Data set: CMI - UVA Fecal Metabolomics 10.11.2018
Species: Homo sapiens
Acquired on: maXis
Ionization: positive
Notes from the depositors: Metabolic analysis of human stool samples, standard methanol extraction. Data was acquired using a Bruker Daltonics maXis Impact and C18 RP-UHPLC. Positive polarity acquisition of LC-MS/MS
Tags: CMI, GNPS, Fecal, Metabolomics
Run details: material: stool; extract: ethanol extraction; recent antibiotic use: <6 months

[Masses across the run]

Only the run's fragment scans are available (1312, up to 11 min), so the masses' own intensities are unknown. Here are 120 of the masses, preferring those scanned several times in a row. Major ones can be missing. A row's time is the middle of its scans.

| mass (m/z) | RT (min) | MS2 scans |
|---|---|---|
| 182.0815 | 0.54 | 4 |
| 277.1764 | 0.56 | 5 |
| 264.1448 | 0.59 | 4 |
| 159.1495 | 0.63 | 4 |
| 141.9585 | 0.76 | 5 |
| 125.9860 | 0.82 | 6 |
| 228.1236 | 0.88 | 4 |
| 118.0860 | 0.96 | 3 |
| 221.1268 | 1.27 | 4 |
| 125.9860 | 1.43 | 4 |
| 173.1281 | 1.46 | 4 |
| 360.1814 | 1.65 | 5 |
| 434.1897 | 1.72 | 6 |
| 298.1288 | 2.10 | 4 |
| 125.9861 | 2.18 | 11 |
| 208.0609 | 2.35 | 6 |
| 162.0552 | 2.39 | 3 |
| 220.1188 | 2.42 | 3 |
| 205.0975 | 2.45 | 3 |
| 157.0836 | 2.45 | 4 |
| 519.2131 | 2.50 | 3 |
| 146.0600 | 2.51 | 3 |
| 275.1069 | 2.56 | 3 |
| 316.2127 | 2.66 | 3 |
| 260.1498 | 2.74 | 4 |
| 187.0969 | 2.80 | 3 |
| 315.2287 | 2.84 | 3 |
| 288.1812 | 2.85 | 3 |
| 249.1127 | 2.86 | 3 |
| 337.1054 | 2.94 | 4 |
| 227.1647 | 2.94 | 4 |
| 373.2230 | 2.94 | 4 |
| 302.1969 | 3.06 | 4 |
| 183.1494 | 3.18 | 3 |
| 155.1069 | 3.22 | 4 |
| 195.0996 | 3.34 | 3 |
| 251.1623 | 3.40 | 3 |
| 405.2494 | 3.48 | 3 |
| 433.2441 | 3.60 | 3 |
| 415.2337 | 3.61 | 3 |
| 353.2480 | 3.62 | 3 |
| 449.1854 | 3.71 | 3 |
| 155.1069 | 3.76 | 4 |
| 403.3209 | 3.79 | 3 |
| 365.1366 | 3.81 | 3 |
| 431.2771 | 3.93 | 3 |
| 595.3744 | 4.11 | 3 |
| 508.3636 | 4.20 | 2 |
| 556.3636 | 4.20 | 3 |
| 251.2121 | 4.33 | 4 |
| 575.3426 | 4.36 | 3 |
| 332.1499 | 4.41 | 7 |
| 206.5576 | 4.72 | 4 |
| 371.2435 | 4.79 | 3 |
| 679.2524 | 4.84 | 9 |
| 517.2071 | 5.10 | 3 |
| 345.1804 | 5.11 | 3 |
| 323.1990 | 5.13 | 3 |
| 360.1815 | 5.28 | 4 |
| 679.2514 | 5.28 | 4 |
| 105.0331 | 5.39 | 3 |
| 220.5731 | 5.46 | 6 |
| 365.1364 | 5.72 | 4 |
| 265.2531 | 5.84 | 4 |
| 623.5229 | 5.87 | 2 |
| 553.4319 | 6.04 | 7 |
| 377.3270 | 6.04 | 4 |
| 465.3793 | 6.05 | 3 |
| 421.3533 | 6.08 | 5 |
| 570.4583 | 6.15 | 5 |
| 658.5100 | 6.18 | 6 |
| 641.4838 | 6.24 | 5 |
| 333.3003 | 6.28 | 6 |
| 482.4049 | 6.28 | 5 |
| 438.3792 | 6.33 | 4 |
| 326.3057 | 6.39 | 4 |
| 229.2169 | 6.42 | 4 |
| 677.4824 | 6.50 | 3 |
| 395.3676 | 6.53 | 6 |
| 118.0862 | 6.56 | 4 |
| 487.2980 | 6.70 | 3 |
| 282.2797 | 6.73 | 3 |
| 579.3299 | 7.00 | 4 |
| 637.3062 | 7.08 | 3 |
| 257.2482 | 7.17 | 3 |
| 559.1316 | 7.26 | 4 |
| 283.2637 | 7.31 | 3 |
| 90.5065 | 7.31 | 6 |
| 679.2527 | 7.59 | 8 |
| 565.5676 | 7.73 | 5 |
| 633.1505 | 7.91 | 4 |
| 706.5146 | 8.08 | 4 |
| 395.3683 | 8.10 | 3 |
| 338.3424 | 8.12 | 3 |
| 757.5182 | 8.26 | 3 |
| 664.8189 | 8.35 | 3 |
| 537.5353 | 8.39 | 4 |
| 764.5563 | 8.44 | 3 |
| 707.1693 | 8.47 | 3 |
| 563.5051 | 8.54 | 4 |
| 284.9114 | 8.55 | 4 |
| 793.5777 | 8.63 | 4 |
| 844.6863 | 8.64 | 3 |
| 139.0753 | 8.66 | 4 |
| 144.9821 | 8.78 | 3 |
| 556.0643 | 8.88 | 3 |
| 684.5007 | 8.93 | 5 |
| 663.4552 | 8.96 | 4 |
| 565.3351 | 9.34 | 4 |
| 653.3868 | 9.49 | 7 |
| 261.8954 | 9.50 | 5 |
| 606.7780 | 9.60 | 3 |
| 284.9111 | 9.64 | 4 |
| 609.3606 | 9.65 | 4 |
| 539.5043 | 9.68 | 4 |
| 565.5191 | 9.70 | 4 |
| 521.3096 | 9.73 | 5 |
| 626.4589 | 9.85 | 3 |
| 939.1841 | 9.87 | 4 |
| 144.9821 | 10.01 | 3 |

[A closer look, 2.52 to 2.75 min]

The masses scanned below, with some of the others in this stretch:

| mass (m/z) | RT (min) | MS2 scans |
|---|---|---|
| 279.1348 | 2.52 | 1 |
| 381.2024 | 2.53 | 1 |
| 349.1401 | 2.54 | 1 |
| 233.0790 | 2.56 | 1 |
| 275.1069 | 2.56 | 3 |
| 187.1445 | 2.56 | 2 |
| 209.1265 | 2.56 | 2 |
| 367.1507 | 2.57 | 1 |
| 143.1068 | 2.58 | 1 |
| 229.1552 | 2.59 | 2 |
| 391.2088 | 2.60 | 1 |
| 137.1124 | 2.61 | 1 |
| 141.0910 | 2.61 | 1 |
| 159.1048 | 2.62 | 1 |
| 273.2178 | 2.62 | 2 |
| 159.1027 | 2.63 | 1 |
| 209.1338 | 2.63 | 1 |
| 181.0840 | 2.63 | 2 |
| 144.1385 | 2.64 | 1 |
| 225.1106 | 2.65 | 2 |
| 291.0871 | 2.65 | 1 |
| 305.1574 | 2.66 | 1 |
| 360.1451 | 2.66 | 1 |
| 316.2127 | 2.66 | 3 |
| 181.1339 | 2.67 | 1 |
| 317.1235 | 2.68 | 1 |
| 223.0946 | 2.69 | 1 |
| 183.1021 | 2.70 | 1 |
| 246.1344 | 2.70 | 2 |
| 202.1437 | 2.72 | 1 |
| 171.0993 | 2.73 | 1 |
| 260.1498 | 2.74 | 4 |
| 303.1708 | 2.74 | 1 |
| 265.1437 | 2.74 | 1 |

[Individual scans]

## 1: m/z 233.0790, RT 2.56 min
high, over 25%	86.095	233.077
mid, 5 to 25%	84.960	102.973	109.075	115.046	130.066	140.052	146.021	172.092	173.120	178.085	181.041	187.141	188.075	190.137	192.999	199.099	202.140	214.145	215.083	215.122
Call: By mass alone: 130.066 C9H8N+. Often a marker: 130.066 (indole methylene); isomers are possible.

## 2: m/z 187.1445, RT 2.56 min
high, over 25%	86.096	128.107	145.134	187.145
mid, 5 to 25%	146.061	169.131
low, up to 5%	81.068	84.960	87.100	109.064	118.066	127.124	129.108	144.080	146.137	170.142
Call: Likely formula C9H18N2O2 ([M+H]+, ion C9H19N2O2+). This scan alone may not settle the call.
Structure candidates for C9H18N2O2 [M+H]+, most likely first:
N-(5-acetamidopentyl)acetamide, CC(=O)NCCCCCNC(C)=O 0.13
something else 0.87

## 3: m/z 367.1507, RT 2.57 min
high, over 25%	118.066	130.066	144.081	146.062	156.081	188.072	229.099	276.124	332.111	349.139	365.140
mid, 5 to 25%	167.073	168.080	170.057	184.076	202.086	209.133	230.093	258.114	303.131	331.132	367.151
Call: Assigned ions: 349.139 C17H21N2O6+, 118.066 C8H8N+. Tentatively 1-beta-D-Glucopyranosyl-L-tryptophan, NC(Cc1cn(C2OC(CO)C(O)C(O)C2O)c2ccccc12)C(=O)O (C17H22N2O7, [M+H]+). Class: Nucleoside and nucleotide analogues.
Structure candidates for C17H22N2O7 [M+H]+, most likely first:
1-beta-D-Glucopyranosyl-L-tryptophan, NC(Cc1cn(C2OC(CO)C(O)C(O)C2O)c2ccccc12)C(=O)O 0.67
Tryptophan 2-C-mannoside, NC(Cc1c(C2OC(CO)C(O)C(O)C2O)[nH]c2ccccc12)C(=O)O 0.09
something else 0.24

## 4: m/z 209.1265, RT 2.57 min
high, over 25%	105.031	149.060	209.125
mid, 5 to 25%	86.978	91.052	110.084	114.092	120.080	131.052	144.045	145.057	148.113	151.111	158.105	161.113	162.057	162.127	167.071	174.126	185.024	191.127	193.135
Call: Elutes with scan 2, and together they fit one molecule, C9H18N2O2, as [M+H]+ there and [M+Na]+ here. That would make the ion C9H18N2NaO2+.

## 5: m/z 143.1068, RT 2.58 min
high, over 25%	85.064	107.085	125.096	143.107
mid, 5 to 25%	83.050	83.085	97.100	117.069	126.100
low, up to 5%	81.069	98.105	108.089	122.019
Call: Likely formula C8H14O2 ([M+H]+, ion C8H15O2+).

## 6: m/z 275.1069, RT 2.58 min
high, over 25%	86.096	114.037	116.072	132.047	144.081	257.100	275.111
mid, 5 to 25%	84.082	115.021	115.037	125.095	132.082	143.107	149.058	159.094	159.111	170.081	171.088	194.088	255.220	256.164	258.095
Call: By mass alone: 144.081 C10H10N+, 143.107 C8H15O2+, 86.096 C5H12N+. Often a marker: 86.096 (leucine or isoleucine immonium); isomers are possible.

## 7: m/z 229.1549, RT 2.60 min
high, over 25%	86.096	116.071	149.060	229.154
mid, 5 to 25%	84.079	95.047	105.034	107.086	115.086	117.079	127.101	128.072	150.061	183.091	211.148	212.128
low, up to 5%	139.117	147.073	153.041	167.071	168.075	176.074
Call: Fragment formulas: 116.071 C5H10NO2+, 107.086 C8H11+, 105.034 C7H5O+, 86.096 C5H12N+. Likely formula C11H20N2O3 ([M+H]+, ion C11H21N2O3+). Class: Carboxylic acids and derivatives.
Structure candidates for C11H20N2O3 [M+H]+, most likely first:
H-Ile-Pro-OH, CCC(C)C(N)C(=O)N1CCCC1C(=O)O 0.08
Leucylproline, CC(C)CC(N)C(=O)N1CCCC1C(=O)O 0.06
something else 0.86

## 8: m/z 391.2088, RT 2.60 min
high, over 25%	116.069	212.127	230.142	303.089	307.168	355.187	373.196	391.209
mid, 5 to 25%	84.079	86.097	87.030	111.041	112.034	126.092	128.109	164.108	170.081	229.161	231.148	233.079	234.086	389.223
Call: Likely formula C17H30N2O8 ([M+H]+, ion C17H31N2O8+). Class: Carboxylic acids and derivatives. This scan alone may not settle the call.
Structure candidates for C17H30N2O8 [M+H]+, most likely first:
CC(C)CC(NCC(=O)C(O)C(O)C(O)CO)C(=O)N1CCCC1C(=O)O (in silico) 0.14
something else 0.86

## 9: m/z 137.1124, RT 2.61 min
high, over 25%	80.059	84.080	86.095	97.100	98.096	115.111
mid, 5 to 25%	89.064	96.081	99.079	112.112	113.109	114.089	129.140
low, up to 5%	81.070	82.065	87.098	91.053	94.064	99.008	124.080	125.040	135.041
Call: No confident match or formula.

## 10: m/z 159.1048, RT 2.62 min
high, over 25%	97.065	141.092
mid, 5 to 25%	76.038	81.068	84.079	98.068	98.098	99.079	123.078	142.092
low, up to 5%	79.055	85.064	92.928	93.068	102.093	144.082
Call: No annotation.

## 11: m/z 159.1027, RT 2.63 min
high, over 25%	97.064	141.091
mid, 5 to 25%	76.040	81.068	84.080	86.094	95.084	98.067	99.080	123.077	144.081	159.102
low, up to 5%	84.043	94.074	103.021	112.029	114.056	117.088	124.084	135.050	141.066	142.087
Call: Mass differences fit H2O to 141.091, C2H4O2 to 99.080. By mass alone: 144.081 C10H10N+, 141.091 C8H13O2+, 99.080 C6H11O+, 84.080 C5H10N+.

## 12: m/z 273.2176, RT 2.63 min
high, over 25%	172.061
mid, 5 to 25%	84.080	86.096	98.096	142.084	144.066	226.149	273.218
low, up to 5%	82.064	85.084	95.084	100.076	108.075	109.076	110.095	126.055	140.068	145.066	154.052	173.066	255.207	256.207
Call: Composition C14H29N2O3+; not identified further. This scan alone may not settle the call. Much of the strong signal is not assigned to this ion.

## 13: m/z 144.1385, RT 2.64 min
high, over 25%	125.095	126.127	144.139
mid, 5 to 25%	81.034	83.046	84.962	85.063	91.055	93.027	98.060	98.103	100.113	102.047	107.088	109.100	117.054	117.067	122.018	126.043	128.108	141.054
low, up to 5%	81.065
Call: Assigned ions: 126.127 C8H16N+, 109.100 C8H13+, 100.113 C6H14N+. Composition C8H18NO+; not identified further.

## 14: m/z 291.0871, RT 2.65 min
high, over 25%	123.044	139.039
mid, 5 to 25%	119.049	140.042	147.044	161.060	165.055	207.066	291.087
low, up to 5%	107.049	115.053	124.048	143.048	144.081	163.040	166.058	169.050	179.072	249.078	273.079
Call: C15H14O6, seen as [M+H]+. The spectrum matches epicatechin, Oc1cc(O)c2c(c1)OC(c1ccc(O)c(O)c1)C(O)C2 (MSI level 2). Ambiguous: 3`,4,4`,5,7-Pentahydroxyflavan (Oc1cc(O)c2c(c1)OC(c1ccc(O)c(O)c1)CC2O) fits too. Compound class: Phenylpropanoids and polyketides > Flavonoids.

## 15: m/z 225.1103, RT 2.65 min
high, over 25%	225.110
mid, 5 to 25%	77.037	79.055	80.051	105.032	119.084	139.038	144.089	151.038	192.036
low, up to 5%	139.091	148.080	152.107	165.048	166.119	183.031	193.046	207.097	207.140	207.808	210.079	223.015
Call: Ion formula probably C10H18NaO4+. This spectrum alone may not be enough to confirm it.

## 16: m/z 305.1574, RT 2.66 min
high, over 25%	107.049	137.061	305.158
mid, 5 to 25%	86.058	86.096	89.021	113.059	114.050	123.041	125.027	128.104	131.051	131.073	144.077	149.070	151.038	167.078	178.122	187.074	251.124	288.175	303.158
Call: By mass alone: 144.077 C5H10N3O2+, 107.049 C7H7O+, 86.096 C5H12N+. Often a marker: 86.096 (leucine or isoleucine immonium); isomers are possible.

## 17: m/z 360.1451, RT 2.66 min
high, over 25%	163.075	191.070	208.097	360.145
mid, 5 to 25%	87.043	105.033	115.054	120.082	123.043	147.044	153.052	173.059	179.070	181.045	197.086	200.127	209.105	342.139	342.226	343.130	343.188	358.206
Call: Assigned ions: 208.097 C11H14NO3+, 191.070 C11H11O3+, 163.075 C10H11O2+. Composition C19H22NO6+; not identified further.

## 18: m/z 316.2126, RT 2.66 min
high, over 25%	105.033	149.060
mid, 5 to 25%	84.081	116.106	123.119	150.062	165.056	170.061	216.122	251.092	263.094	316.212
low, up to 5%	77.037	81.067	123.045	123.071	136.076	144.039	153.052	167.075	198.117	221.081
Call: Ion formula probably C16H30NO5+.

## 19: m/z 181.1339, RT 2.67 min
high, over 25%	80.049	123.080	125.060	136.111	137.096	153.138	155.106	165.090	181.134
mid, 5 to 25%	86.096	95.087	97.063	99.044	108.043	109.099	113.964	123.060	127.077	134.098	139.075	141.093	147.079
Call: Composition C10H17N2O+; not identified further. This scan alone may not settle the call.

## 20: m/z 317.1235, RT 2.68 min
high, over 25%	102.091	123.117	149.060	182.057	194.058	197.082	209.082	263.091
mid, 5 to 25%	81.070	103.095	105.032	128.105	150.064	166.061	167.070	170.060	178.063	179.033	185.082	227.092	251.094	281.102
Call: Likely formula C14H20O8 ([M+H]+, ion C14H21O8+).

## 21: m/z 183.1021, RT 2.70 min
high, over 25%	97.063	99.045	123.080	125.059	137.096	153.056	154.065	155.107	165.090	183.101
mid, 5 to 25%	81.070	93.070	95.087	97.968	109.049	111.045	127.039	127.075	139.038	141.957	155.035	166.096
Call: Composition C10H15O3+; not identified further. This scan alone may not settle the call.

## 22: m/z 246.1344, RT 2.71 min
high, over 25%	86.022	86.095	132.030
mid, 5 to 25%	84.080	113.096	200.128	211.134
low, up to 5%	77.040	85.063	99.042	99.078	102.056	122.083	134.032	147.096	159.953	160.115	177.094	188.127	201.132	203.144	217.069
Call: Ion formula probably C11H20NO5+. This scan alone may not settle the call.

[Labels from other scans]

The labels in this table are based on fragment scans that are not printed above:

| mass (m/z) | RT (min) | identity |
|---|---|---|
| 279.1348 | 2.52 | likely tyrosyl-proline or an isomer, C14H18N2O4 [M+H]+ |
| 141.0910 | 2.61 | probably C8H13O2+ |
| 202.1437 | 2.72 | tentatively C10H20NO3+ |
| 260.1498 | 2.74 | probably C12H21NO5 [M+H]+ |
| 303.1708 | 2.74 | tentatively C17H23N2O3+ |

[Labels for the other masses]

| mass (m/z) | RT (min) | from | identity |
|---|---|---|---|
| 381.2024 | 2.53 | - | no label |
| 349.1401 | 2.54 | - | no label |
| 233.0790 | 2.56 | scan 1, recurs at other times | no label (perhaps background, or a peak's tail) |
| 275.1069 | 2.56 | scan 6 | no label |
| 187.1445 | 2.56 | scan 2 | probably C9H18N2O2 [M+H]+ |
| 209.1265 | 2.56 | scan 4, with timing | probably [M+Na]+ of the molecule that gives 187.1445 (C9H18N2O2) |
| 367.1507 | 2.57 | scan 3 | tentatively 1-beta-D-Glucopyranosyl-L-tryptophan, C17H22N2O7 [M+H]+ |
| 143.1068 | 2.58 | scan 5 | probably C8H14O2 [M+H]+ |
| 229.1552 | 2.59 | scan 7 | probably C11H20N2O3 [M+H]+ |
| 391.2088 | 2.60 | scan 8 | probably C17H30N2O8 [M+H]+ |
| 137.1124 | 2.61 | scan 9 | no label |
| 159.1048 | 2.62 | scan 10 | no label |
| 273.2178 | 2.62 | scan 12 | probably C14H29N2O3+ (the spectrum may be mixed) |
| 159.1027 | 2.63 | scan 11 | no label |
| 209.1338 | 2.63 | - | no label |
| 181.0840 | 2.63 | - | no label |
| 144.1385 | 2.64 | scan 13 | probably C8H18NO+ |
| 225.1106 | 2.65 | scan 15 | tentatively C10H18NaO4+ |
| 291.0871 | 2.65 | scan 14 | putatively epicatechin or an isomer, C15H14O6 [M+H]+ |
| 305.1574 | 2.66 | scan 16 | no label |
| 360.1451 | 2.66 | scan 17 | C19H22NO6+ |
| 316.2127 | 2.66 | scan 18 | tentatively C16H30NO5+ |
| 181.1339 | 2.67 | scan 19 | probably C10H17N2O+ |
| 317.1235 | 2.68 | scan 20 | probably C14H20O8 [M+H]+ |
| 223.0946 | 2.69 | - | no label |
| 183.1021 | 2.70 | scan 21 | probably C10H15O3+ |
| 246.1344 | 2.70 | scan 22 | tentatively C11H20NO5+ |
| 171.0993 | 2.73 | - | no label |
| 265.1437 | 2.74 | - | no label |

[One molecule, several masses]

- At 2.56 min, 2 masses probably come from one molecule, C9H18N2O2: 187.1445 [M+H]+ and 209.1265 [M+Na]+.